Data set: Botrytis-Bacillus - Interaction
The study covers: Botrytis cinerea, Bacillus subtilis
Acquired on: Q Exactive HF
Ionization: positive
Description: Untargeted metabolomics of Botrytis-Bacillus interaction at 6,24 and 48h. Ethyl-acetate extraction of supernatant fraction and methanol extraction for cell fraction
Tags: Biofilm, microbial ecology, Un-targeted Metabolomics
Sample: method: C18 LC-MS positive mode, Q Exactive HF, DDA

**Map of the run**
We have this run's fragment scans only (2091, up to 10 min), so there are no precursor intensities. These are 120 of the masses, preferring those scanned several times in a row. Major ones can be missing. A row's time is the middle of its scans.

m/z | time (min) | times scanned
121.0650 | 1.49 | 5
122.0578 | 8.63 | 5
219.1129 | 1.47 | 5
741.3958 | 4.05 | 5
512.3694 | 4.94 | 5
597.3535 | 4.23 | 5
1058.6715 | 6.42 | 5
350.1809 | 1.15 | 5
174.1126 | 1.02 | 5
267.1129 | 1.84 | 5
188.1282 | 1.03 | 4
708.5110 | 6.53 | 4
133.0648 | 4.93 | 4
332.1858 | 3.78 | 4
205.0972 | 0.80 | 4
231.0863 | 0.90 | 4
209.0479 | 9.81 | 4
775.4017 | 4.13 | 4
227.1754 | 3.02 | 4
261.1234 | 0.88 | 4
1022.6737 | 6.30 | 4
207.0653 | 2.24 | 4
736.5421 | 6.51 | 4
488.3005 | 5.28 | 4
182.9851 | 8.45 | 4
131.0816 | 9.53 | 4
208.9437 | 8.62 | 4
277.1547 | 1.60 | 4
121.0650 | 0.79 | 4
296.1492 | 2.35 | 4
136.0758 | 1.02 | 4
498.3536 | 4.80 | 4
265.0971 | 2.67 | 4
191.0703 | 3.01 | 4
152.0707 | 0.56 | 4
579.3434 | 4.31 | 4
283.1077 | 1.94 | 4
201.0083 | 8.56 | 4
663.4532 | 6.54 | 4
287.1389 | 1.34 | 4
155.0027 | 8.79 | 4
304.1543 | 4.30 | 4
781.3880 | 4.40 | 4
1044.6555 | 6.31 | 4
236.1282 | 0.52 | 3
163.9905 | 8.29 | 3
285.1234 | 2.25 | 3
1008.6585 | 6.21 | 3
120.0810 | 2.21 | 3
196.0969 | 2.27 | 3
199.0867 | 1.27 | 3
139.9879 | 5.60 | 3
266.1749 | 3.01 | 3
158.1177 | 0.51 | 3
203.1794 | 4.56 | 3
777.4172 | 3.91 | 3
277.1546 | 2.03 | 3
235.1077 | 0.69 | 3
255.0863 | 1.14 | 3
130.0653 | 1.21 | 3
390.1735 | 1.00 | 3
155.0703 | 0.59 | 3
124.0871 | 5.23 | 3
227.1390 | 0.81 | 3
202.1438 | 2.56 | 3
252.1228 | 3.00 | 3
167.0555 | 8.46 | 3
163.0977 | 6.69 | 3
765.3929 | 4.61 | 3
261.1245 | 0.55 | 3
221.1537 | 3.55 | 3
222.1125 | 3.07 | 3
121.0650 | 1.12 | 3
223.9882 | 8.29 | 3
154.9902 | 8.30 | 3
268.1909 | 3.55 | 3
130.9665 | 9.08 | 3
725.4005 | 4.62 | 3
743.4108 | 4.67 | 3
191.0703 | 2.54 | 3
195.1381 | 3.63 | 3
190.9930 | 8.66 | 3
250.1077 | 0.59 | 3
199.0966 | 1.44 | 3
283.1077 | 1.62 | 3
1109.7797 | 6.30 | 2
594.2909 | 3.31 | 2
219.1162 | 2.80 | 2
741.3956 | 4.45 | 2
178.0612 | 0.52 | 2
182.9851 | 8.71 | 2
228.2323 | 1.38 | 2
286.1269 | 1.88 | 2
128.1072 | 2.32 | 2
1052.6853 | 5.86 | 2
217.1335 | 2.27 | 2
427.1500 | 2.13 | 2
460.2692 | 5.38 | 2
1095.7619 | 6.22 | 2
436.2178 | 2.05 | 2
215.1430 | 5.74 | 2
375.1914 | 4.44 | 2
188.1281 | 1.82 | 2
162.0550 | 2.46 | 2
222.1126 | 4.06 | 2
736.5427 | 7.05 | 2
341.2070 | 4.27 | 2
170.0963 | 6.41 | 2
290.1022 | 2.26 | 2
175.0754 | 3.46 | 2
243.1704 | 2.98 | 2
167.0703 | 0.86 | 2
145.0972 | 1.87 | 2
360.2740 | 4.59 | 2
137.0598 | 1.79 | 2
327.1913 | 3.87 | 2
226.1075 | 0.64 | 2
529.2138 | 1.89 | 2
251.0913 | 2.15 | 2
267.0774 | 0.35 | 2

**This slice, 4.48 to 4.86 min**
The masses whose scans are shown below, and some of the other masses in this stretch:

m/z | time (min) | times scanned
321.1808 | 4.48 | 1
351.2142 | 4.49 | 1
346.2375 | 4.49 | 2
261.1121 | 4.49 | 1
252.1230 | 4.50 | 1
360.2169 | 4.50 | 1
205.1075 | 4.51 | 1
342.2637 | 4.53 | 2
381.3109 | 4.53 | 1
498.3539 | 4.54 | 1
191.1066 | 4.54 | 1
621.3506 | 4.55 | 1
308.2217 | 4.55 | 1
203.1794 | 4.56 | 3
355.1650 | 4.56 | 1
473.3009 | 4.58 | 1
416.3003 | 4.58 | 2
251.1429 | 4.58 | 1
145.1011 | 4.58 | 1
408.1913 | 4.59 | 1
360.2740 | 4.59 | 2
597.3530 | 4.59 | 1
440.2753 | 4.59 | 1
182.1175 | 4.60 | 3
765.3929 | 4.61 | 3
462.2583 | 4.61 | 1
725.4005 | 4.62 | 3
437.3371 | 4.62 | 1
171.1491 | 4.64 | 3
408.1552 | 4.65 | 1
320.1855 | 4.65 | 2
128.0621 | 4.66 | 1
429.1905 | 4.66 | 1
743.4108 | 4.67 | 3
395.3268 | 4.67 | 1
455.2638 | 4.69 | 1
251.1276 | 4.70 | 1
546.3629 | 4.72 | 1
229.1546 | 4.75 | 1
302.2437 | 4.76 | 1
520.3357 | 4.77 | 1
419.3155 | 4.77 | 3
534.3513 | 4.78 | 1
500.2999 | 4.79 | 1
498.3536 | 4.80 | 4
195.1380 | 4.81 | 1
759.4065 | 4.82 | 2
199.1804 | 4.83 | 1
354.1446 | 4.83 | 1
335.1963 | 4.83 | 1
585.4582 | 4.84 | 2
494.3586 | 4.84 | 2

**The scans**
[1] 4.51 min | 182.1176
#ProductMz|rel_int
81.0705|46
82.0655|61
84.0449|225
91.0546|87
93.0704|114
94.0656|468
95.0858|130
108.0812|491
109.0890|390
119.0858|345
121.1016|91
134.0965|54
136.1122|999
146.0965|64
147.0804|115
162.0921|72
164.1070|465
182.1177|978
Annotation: Composition C10H16NO2+; not identified further. (p = 1.00).
Peak formulas, by exact mass: 81.0705 C6H9+; 82.0655 C5H8N+; 84.0449 C4H6NO+ loss of C6H10O; 91.0546 C7H7+ loss of C3H9NO2; 93.0704 C7H9+ loss of C3H7NO2; 94.0656 C6H8N+ loss of C4H8O2; 95.0858 C7H11+ loss of C3H5NO2; 108.0812 C7H10N+ loss of C3H6O2; 119.0858 C9H11+ loss of CH5NO2; 121.1016 C9H13+ loss of CH3NO2; 134.0965 C9H12N+ loss of CH4O2; 136.1122 C9H14N+ loss of CH2O2; 146.0965 C10H12N+ loss of 2 H2O; 147.0804 C10H11O+ loss of H2O + NH3; 164.1070 C10H14NO+ loss of H2O; 182.1177 precursor

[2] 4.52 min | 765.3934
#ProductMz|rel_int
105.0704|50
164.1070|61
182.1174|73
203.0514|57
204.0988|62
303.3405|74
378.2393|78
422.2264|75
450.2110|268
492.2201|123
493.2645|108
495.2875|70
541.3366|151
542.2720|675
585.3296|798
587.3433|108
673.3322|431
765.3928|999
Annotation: Tentative composition C40H58N2NaO11+. (p = 0.58).
Peak formulas, by exact mass: 105.0704 C8H9+; 164.1070 C10H14NO+; 182.1174 C10H16NO2+; 203.0514 C3H11N2O8+; 450.2110 C21H33NNaO8+; 492.2201 C23H35NNaO9+; 542.2720 C28H41NNaO8+; 585.3296 C34H46N2NaO5+; 765.3928 precursor

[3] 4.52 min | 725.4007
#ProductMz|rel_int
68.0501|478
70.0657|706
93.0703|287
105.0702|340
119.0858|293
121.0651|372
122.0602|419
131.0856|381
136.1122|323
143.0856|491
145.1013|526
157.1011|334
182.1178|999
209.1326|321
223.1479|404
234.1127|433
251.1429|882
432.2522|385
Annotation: Tentative composition C40H57N2O10+. (p = 0.59).
Peak formulas, by exact mass: 68.0501 C4H6N+; 70.0657 C4H8N+; 93.0703 C7H9+; 105.0702 C8H9+; 119.0858 C9H11+; 121.0651 C8H9O+; 122.0602 C7H8NO+; 131.0856 C10H11+; 136.1122 C9H14N+; 143.0856 C11H11+; 145.1013 C11H13+; 157.1011 C12H13+; 182.1178 C10H16NO2+; 209.1326 C16H17+; 223.1479 C17H19+; 234.1127 C13H16NO3+; 251.1429 C18H19O+; 432.2522 C25H36O6+•

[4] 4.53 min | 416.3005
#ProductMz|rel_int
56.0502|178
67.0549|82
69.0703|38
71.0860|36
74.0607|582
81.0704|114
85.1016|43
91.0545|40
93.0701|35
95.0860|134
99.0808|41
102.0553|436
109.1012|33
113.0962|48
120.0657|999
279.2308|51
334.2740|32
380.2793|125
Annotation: C22H42NO6+; most likely C22H41NO6 as [M+H]+. No structure assigned. (p = 0.96).
Peak formulas, by exact mass: 56.0502 C3H6N+; 67.0549 C5H7+; 74.0607 C3H8NO+; 81.0704 C6H9+; 85.1016 C6H13+; 95.0860 C7H11+; 99.0808 C6H11O+; 102.0553 C4H8NO2+; 113.0962 C7H13O+; 120.0657 C4H10NO3+; 380.2793 C22H38NO4+ loss of 2 H2O

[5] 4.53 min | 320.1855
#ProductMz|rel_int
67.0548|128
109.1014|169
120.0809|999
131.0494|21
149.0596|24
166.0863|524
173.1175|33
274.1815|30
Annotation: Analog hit: 3-hydroxynonanoyl phenylalanine | CCCCCCC(O)CC(=O)NC(Cc1ccccc1)C(=O)O | [M+H]+ | delta -2.0157 | -H2. Ion C18H26NO4+, neutral C18H25NO4. Probably two fewer hydrogens (one more ring or double bond); the site is not known. The scaffold is a hypothesis.
Peak formulas, by exact mass: 67.0548 C5H7+; 109.1014 C8H13+; 120.0809 C8H10N+; 131.0494 C9H7O+; 149.0596 C9H9O2+; 166.0863 C9H12NO2+; 274.1815 C17H24NO2+ loss of CH2O2

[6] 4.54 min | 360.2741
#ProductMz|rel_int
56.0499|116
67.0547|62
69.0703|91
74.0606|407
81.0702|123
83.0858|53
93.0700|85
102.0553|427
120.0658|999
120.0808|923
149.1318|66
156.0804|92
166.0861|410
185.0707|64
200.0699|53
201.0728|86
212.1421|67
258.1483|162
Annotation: C19H38NO5+; most likely C19H37NO5 as [M+H]+. No structure assigned. (p = 0.94).
Peak formulas, by exact mass: 56.0499 C3H6N+; 67.0547 C5H7+; 69.0703 C5H9+; 74.0606 C3H8NO+; 81.0702 C6H9+; 83.0858 C6H11+; 93.0700 C7H9+; 102.0553 C4H8NO2+; 120.0658 C4H10NO3+; 120.0808 C8H10N+; 149.1318 C11H17+; 156.0804 C11H10N+; 166.0861 C9H12NO2+
Structure candidates for C19H37NO5 [M+H]+, most likely first: 0.14 CC(O)C(NC(=O)CCCCCCCCCCCCCCO)C(=O)O (in silico); 0.05 CCCCCCC(O)CCCCCCCC(=O)NC(C(=O)O)C(C)O (in silico); 0.81 other

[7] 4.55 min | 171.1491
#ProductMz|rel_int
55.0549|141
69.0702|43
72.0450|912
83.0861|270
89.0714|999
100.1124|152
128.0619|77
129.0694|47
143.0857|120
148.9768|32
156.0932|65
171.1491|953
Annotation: C9H19N2O+; most likely C9H18N2O as [M+H]+. No structure assigned. (p = 0.91).
Peak formulas, by exact mass: 55.0549 C4H7+; 69.0702 C5H9+; 72.0450 C3H6NO+ loss of C6H13N; 83.0861 C6H11+ loss of C3H8N2O; 89.0714 C3H9N2O+ loss of C6H10; 100.1124 C6H14N+ loss of C3H5NO; 171.1491 precursor
Structure candidates for C9H18N2O [M+H]+, most likely first: 0.49 3-Cyclohexyl-1,1-dimethylurea, CN(C)C(=O)NC1CCCCC1; 0.51 other

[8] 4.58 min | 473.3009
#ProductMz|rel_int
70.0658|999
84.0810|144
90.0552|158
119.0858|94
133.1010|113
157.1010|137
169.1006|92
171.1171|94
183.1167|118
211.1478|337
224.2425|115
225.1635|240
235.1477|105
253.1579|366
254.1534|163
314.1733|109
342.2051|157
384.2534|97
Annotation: By mass alone: 171.1171 C13H15+, 157.1010 C12H13+, 133.1010 C10H13+, 119.0858 C9H11+, 90.0552 C3H8NO2+, 84.0810 C5H10N+, 70.0658 C4H8N+. Possible markers: 70.0658 (proline immonium).

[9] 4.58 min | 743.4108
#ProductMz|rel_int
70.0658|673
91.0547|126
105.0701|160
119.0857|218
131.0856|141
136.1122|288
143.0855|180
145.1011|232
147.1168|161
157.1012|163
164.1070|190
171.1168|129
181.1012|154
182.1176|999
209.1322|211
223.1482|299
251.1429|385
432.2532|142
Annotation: Tentative composition C40H59N2O11+. (p = 0.59).
Peak formulas, by exact mass: 70.0658 C4H8N+; 91.0547 C7H7+; 105.0701 C8H9+; 119.0857 C9H11+; 131.0856 C10H11+; 136.1122 C9H14N+; 143.0855 C11H11+; 145.1011 C11H13+; 147.1168 C11H15+; 157.1012 C12H13+; 164.1070 C10H14NO+; 171.1168 C13H15+; 181.1012 C14H13+; 182.1176 C10H16NO2+; 209.1322 C16H17+; 223.1482 C17H19+; 251.1429 C18H19O+; 432.2532 C28H34NO3+

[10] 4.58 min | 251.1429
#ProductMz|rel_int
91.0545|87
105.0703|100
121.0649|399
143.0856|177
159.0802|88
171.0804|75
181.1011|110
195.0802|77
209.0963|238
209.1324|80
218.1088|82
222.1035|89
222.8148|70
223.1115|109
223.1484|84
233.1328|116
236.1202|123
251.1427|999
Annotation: Composition C18H19O+; not identified further. (p = 0.99).
Peak formulas, by exact mass: 91.0545 C7H7+; 105.0703 C8H9+; 121.0649 C8H9O+; 143.0856 C11H11+; 159.0802 C11H11O+ loss of C7H8; 171.0804 C12H11O+ loss of C6H8; 181.1011 C14H13+ loss of C4H6O; 195.0802 C14H11O+ loss of C4H8; 209.0963 C15H13O+ loss of C3H6; 209.1324 C16H17+ loss of C2H2O; 218.1088 C17H14+•; 222.1035 C16H14O+•; 223.1115 C16H15O+ loss of C2H4; 223.1484 C17H19+ loss of CO; 233.1328 C18H17+ loss of H2O; 236.1202 C17H16O+•; 251.1427 precursor

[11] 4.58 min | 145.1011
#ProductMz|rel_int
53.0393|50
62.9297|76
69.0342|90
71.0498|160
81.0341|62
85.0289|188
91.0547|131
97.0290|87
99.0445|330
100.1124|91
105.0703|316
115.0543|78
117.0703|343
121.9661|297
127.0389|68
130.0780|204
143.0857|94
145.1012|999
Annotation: Tentative composition C11H13+. This scan alone may not settle the call.

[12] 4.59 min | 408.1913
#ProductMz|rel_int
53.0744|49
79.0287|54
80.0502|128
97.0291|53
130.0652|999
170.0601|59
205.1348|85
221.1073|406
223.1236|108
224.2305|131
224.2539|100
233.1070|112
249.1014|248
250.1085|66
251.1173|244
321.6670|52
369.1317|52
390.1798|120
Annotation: C23H26N3O4+; most likely C23H25N3O4 as [M+H]+. No structure assigned. (p = 0.72).
Peak formulas, by exact mass: 79.0287 C4H3N2+; 80.0502 C5H6N+; 97.0291 C5H5O2+; 130.0652 C9H8N+; 170.0601 C11H8NO+; 205.1348 C12H17N2O+; 221.1073 C15H13N2+; 223.1236 C15H15N2+; 233.1070 C16H13N2+; 250.1085 C13H16NO4+

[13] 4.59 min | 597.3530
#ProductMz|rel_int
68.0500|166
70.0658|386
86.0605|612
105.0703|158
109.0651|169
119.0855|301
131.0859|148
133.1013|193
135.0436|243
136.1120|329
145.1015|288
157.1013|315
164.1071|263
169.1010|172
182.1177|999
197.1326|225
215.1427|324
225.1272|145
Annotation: Tentative composition C34H49N2O7+. (p = 0.63).
Peak formulas, by exact mass: 68.0500 C4H6N+; 70.0658 C4H8N+; 86.0605 C4H8NO+; 105.0703 C8H9+; 109.0651 C7H9O+; 119.0855 C9H11+; 131.0859 C10H11+; 133.1013 C10H13+; 135.0436 C8H7O2+; 136.1120 C9H14N+; 145.1015 C11H13+; 157.1013 C12H13+; 164.1071 C10H14NO+; 169.1010 C13H13+; 182.1177 C10H16NO2+; 197.1326 C15H17+; 215.1427 C15H19O+; 225.1272 C16H17O+

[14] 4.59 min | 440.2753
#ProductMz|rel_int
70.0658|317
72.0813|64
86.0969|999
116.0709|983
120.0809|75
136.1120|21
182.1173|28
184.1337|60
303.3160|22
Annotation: C22H38N3O6+; most likely C22H37N3O6 as [M+H]+. No structure assigned. (p = 0.93).
Peak formulas, by exact mass: 70.0658 C4H8N+; 72.0813 C4H10N+; 86.0969 C5H12N+; 116.0709 C5H10NO2+; 120.0809 C8H10N+; 184.1337 C10H18NO2+

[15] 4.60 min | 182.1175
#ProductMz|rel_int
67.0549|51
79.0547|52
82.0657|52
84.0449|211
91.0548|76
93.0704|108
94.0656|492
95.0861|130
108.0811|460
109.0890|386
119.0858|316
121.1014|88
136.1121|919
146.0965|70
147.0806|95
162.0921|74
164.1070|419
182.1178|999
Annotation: Composition C10H16NO2+; not identified further. (p = 1.00).
Peak formulas, by exact mass: 67.0549 C5H7+; 79.0547 C6H7+; 82.0657 C5H8N+; 84.0449 C4H6NO+ loss of C6H10O; 91.0548 C7H7+ loss of C3H9NO2; 93.0704 C7H9+ loss of C3H7NO2; 94.0656 C6H8N+ loss of C4H8O2; 95.0861 C7H11+ loss of C3H5NO2; 108.0811 C7H10N+ loss of C3H6O2; 119.0858 C9H11+ loss of CH5NO2; 121.1014 C9H13+ loss of CH3NO2; 136.1121 C9H14N+ loss of CH2O2; 146.0965 C10H12N+ loss of 2 H2O; 147.0806 C10H11O+ loss of H2O + NH3; 164.1070 C10H14NO+ loss of H2O; 182.1178 precursor

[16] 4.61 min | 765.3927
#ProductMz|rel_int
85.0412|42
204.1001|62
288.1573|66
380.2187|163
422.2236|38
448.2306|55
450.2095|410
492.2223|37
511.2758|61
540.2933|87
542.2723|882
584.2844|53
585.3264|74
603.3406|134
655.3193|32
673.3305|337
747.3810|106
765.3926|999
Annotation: [M+Na]+ of C40H58N2O11; a weak lead is CC(C=CC=CC=CCNC(=O)C(CC(C)C)OC1OC(CO)C(O)C(O)C1O)=CC=CC=C(C)C(O)CC(=O)NC(C)=CC=CC=CC(C)C(=O)O or something close to it. (p = 0.53).
Peak formulas, by exact mass: 204.1001 C10H15NNaO2+; 288.1573 C15H23NNaO3+; 448.2306 C22H35NNaO7+; 450.2095 C21H33NNaO8+; 540.2933 C29H43NNaO7+; 542.2723 C28H41NNaO8+; 603.3406 C34H48N2NaO6+; 673.3305 C33H50N2NaO11+ loss of C7H8; 765.3926 precursor

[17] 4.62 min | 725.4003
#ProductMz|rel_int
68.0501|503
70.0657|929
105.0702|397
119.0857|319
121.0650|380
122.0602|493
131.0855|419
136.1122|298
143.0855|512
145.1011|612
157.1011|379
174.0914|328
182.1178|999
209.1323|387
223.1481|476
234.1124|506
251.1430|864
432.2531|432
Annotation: Tentative composition C40H57N2O10+. (p = 0.59).
Peak formulas, by exact mass: 68.0501 C4H6N+; 70.0657 C4H8N+; 105.0702 C8H9+; 119.0857 C9H11+; 121.0650 C8H9O+; 122.0602 C7H8NO+; 131.0855 C10H11+; 136.1122 C9H14N+; 143.0855 C11H11+; 145.1011 C11H13+; 157.1011 C12H13+; 174.0914 C11H12NO+; 182.1178 C10H16NO2+; 209.1323 C16H17+; 223.1481 C17H19+; 234.1124 C13H16NO3+; 251.1430 C18H19O+; 432.2531 C28H34NO3+

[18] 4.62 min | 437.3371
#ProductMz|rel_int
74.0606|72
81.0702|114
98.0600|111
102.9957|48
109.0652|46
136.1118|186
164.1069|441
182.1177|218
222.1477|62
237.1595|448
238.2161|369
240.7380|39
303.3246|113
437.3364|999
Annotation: C25H45N2O4+; most likely C25H44N2O4 as [M+H]+. No structure assigned. (p = 0.70).
Peak formulas, by exact mass: 74.0606 C3H8NO+; 81.0702 C6H9+; 98.0600 C5H8NO+; 109.0652 C7H9O+; 136.1118 C9H14N+; 164.1069 C10H14NO+; 182.1177 C10H16NO2+; 237.1595 C13H21N2O2+; 238.2161 C15H28NO+; 437.3364 precursor

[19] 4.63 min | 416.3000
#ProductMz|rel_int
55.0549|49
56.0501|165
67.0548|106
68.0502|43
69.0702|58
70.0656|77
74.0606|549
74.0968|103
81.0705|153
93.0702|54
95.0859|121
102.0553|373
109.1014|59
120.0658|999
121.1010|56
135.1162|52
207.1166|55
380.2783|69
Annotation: C22H42NO6+; most likely C22H41NO6 as [M+H]+. No structure assigned. (p = 0.96). Class: Carboxylic acids and derivatives.
Peak formulas, by exact mass: 55.0549 C4H7+; 56.0501 C3H6N+; 67.0548 C5H7+; 68.0502 C4H6N+; 69.0702 C5H9+; 70.0656 C4H8N+; 74.0606 C3H8NO+; 74.0968 C4H12N+; 81.0705 C6H9+; 93.0702 C7H9+; 95.0859 C7H11+; 102.0553 C4H8NO2+; 109.1014 C8H13+; 120.0658 C4H10NO3+; 121.1010 C9H13+; 135.1162 C10H15+; 207.1166 C16H15+

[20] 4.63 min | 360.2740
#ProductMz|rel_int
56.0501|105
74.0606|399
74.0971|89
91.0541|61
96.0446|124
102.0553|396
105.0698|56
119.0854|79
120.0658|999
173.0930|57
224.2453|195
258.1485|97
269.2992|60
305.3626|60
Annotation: C19H38NO5+; most likely C19H37NO5 as [M+H]+. No structure assigned. (p = 0.94).
Peak formulas, by exact mass: 56.0501 C3H6N+; 74.0606 C3H8NO+; 74.0971 C4H12N+; 91.0541 C7H7+; 96.0446 C5H6NO+; 102.0553 C4H8NO2+; 105.0698 C8H9+; 119.0854 C9H11+; 120.0658 C4H10NO3+
Structure candidates for C19H37NO5 [M+H]+, most likely first: 0.14 CC(O)C(NC(=O)CCCCCCCCCCCCCCO)C(=O)O (in silico); 0.05 CCCCCCC(O)CCCCCCCC(=O)NC(C(=O)O)C(C)O (in silico); 0.81 other

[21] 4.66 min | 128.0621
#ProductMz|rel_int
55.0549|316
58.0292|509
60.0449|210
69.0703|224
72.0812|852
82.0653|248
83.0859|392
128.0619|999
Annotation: Unassigned.

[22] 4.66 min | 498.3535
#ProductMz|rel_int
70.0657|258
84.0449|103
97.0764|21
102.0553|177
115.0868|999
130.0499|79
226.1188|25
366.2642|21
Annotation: Tentative composition C26H48N3O6+. (p = 0.82).
Peak formulas, by exact mass: 70.0657 C4H8N+; 84.0449 C4H6NO+; 102.0553 C4H8NO2+; 115.0868 C5H11N2O+; 130.0499 C5H8NO3+

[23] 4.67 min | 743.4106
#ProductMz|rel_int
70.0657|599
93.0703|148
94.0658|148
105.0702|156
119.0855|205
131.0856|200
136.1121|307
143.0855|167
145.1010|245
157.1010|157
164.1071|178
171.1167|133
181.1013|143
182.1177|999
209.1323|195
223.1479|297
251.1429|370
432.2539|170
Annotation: Comes out with scan 16, and together they fit one molecule, C40H58N2O11, as [M+Na]+ there and [M+H]+ here. So this ion is probably C40H59N2O11+.
Peak formulas, by exact mass: 70.0657 C4H8N+; 93.0703 C7H9+; 94.0658 C6H8N+; 105.0702 C8H9+; 119.0855 C9H11+; 131.0856 C10H11+; 136.1121 C9H14N+; 143.0855 C11H11+; 145.1010 C11H13+; 157.1010 C12H13+; 164.1071 C10H14NO+; 171.1167 C13H15+; 181.1013 C14H13+; 182.1177 C10H16NO2+; 209.1323 C16H17+; 223.1479 C17H19+; 251.1429 C18H19O+; 432.2539 C28H34NO3+

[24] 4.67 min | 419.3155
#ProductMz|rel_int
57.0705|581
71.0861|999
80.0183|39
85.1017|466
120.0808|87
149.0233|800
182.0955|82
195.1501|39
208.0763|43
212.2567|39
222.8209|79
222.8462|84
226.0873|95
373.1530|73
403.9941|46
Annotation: C26H43O4+; most likely C26H42O4 as [M+H]+. No structure assigned. (p = 0.95).
Peak formulas, by exact mass: 57.0705 C4H9+; 71.0861 C5H11+; 85.1017 C6H13+; 149.0233 C8H5O3+

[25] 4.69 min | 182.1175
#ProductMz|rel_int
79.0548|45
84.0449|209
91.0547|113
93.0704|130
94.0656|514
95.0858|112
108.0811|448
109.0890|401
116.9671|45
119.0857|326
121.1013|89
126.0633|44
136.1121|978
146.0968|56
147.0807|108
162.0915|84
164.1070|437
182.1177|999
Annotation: Composition C10H16NO2+; not identified further. (p = 1.00).
Peak formulas, by exact mass: 79.0548 C6H7+; 84.0449 C4H6NO+ loss of C6H10O; 91.0547 C7H7+ loss of C3H9NO2; 93.0704 C7H9+ loss of C3H7NO2; 94.0656 C6H8N+ loss of C4H8O2; 95.0858 C7H11+ loss of C3H5NO2; 108.0811 C7H10N+ loss of C3H6O2; 119.0857 C9H11+ loss of CH5NO2; 121.1013 C9H13+ loss of CH3NO2; 136.1121 C9H14N+ loss of CH2O2; 146.0968 C10H12N+ loss of 2 H2O; 147.0807 C10H11O+ loss of H2O + NH3; 164.1070 C10H14NO+ loss of H2O; 182.1177 precursor

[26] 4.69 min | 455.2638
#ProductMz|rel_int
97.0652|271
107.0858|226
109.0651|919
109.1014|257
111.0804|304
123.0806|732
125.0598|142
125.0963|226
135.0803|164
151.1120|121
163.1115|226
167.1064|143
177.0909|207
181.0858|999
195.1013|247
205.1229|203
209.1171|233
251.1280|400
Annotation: Composition C24H39O8+; not identified further. (p = 0.98).
Peak formulas, by exact mass: 97.0652 C6H9O+; 107.0858 C8H11+; 109.0651 C7H9O+; 109.1014 C8H13+; 111.0804 C7H11O+; 123.0806 C8H11O+; 125.0598 C7H9O2+; 125.0963 C8H13O+; 135.0803 C9H11O+; 151.1120 C10H15O+; 163.1115 C11H15O+; 167.1064 C10H15O2+; 177.0909 C11H13O2+; 181.0858 C10H13O3+; 195.1013 C11H15O3+; 205.1229 C13H17O2+; 209.1171 C12H17O3+; 251.1280 C14H19O4+

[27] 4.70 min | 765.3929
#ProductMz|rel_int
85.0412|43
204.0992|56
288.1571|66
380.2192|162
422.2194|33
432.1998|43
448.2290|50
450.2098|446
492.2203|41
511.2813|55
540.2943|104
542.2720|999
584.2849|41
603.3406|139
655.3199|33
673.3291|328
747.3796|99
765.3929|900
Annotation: [M+Na]+ of C40H58N2O11; a weak lead is CC(C=CC=CC=CCNC(=O)C(CC(C)C)OC1OC(CO)C(O)C(O)C1O)=CC=CC=C(C)C(O)CC(=O)NC(C)=CC=CC=CC(C)C(=O)O or something close to it. (p = 0.54).
Peak formulas, by exact mass: 204.0992 C10H15NNaO2+; 288.1571 C15H23NNaO3+; 380.2192 C22H31NNaO3+; 432.1998 C21H31NNaO7+; 450.2098 C21H33NNaO8+; 492.2203 C23H35NNaO9+; 540.2943 C29H43NNaO7+; 542.2720 C28H41NNaO8+; 603.3406 C34H48N2NaO6+; 765.3929 precursor

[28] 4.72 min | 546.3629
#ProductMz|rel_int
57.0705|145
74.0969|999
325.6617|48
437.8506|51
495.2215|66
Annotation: By mass alone: 74.0969 C4H12N+, 57.0705 C4H9+. Ranked ion formulas (unconfirmed): C28H52NO9+ 0.37.

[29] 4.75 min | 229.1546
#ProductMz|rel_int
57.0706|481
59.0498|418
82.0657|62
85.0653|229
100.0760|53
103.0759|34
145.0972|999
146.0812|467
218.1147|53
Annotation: C11H21N2O3+; most likely C11H20N2O3 as [M+H]+. No structure assigned. (p = 0.72).
Peak formulas, by exact mass: 57.0706 C4H9+; 59.0498 C3H7O+; 82.0657 C5H8N+; 85.0653 C5H9O+; 100.0760 C5H10NO+; 145.0972 C6H13N2O2+ loss of C5H8O; 146.0812 C6H12NO3+ loss of C5H9N
Structure candidates for C11H20N2O3 [M+H]+, most likely first: 0.35 Oximoaspergillimide, CC(C)CC(=O)NC(=O)C(CC(C)C)=NO; 0.65 other

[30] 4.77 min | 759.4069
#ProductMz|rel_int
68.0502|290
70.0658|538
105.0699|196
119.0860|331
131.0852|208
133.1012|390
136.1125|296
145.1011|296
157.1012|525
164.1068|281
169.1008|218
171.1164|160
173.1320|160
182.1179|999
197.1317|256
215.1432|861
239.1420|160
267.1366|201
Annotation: Level 4: C40H49F3N10O2 | [M+H]+.
Peak formulas, by exact mass: 68.0502 C4H6N+; 70.0658 C4H8N+; 105.0699 C8H9+; 131.0852 C10H11+; 133.1012 C10H13+; 145.1011 C11H13+; 173.1320 C13H17+; 182.1179 C10H16NO2+; 239.1420 C10H16FN6+

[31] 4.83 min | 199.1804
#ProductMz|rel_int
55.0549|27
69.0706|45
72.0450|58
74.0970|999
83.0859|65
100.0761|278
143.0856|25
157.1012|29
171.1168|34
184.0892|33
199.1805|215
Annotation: C11H23N2O+; most likely C11H22N2O as [M+H]+. No structure assigned. (p = 0.96). Class: Organic carbonic acids and derivatives.
Peak formulas, by exact mass: 69.0706 C5H9+; 72.0450 C3H6NO+; 74.0970 C4H12N+; 83.0859 C6H11+; 100.0761 C5H10NO+ loss of C6H13N; 199.1805 precursor
Structure candidates for C11H22N2O [M+H]+, most likely first: 0.20 3-cyclohexyl-1,1-diethylurea, CCN(CC)C(=O)NC1CCCCC1; 0.80 other

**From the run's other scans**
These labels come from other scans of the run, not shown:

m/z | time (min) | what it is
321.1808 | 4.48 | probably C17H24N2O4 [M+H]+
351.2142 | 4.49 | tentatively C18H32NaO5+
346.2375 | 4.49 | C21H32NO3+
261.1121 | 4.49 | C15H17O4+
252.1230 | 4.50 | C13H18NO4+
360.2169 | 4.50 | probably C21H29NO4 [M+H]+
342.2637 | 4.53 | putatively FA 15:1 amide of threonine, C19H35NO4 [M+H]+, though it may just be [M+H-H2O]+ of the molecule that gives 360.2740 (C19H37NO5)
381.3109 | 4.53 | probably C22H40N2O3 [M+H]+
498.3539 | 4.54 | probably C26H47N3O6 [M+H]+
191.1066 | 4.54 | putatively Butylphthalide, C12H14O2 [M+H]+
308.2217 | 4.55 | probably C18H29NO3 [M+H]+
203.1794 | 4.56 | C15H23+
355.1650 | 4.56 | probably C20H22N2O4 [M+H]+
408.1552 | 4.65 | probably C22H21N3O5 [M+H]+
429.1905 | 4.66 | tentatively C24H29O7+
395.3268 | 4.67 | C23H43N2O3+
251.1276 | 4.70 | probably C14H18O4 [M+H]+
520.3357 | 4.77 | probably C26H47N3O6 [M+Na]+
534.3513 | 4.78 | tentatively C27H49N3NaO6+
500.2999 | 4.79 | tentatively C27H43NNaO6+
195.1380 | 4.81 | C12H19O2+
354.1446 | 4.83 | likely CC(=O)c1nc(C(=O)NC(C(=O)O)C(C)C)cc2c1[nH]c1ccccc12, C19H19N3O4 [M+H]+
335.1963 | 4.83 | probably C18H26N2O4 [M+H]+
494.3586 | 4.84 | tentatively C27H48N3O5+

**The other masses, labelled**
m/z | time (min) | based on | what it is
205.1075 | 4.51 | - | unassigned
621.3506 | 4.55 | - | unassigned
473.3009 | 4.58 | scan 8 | unassigned
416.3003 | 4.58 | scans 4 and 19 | probably C22H41NO6 [M+H]+
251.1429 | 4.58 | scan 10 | C18H19O+
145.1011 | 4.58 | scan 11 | tentatively C11H13+
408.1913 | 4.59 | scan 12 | probably C23H25N3O4 [M+H]+
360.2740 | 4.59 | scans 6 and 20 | probably C19H37NO5 [M+H]+
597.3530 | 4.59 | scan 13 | tentatively C34H49N2O7+
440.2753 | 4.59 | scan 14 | probably C22H37N3O6 [M+H]+
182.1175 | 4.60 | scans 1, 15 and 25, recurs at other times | C10H16NO2+ (perhaps background, or a peak's tail)
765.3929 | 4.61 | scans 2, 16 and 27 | tentatively CC(C=CC=CC=CCNC(=O)C(CC(C)C)OC1OC(CO)C(O)C(O)C1O)=CC=CC=C(C)C(O)CC(=O)NC(C)=CC=CC=CC(C)C(=O)O or an isomer, C40H58N2O11 [M+Na]+
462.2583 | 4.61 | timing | probably [M+Na]+ of the molecule that gives 440.2753 (C22H37N3O6)
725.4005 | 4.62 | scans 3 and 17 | tentatively C40H57N2O10+
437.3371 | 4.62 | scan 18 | probably C25H44N2O4 [M+H]+
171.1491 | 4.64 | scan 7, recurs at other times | probably C9H18N2O [M+H]+ (perhaps background, or a peak's tail)
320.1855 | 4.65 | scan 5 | probably C18H25NO4 [M+H]+
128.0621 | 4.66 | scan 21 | unassigned
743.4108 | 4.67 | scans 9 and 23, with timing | probably [M+H]+ of the molecule that gives 765.3929 (C40H58N2O11)
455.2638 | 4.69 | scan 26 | C24H39O8+
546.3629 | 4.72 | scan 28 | unassigned
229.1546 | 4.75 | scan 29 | probably C11H20N2O3 [M+H]+
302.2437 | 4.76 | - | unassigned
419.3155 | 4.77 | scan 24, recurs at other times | probably C26H42O4 [M+H]+ (perhaps background, or a peak's tail)
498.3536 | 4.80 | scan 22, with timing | probably [M+H]+ of the molecule that gives 520.3357 (C26H47N3O6)
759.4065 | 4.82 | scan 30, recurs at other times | probably C40H49F3N10O2 [M+H]+ (perhaps background, or a peak's tail)
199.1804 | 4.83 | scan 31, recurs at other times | probably C11H22N2O [M+H]+ (perhaps background, or a peak's tail)
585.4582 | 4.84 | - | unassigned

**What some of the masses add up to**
- At 4.59 min, 2 masses probably come from one molecule, C22H37N3O6: 440.2753 [M+H]+ and 462.2583 [M+Na]+.
- At 4.61 min, 2 masses probably come from one molecule, tentatively CC(C=CC=CC=CCNC(=O)C(CC(C)C)OC1OC(CO)C(O)C(O)C1O)=CC=CC=C(C)C(O)CC(=O)NC(C)=CC=CC=CC(C)C(=O)O or an isomer (C40H58N2O11): 765.3929 [M+Na]+ and 743.4108 [M+H]+.
- At 4.77 min, 2 masses probably come from one molecule, C26H47N3O6: 520.3357 [M+Na]+ and 498.3536 [M+H]+.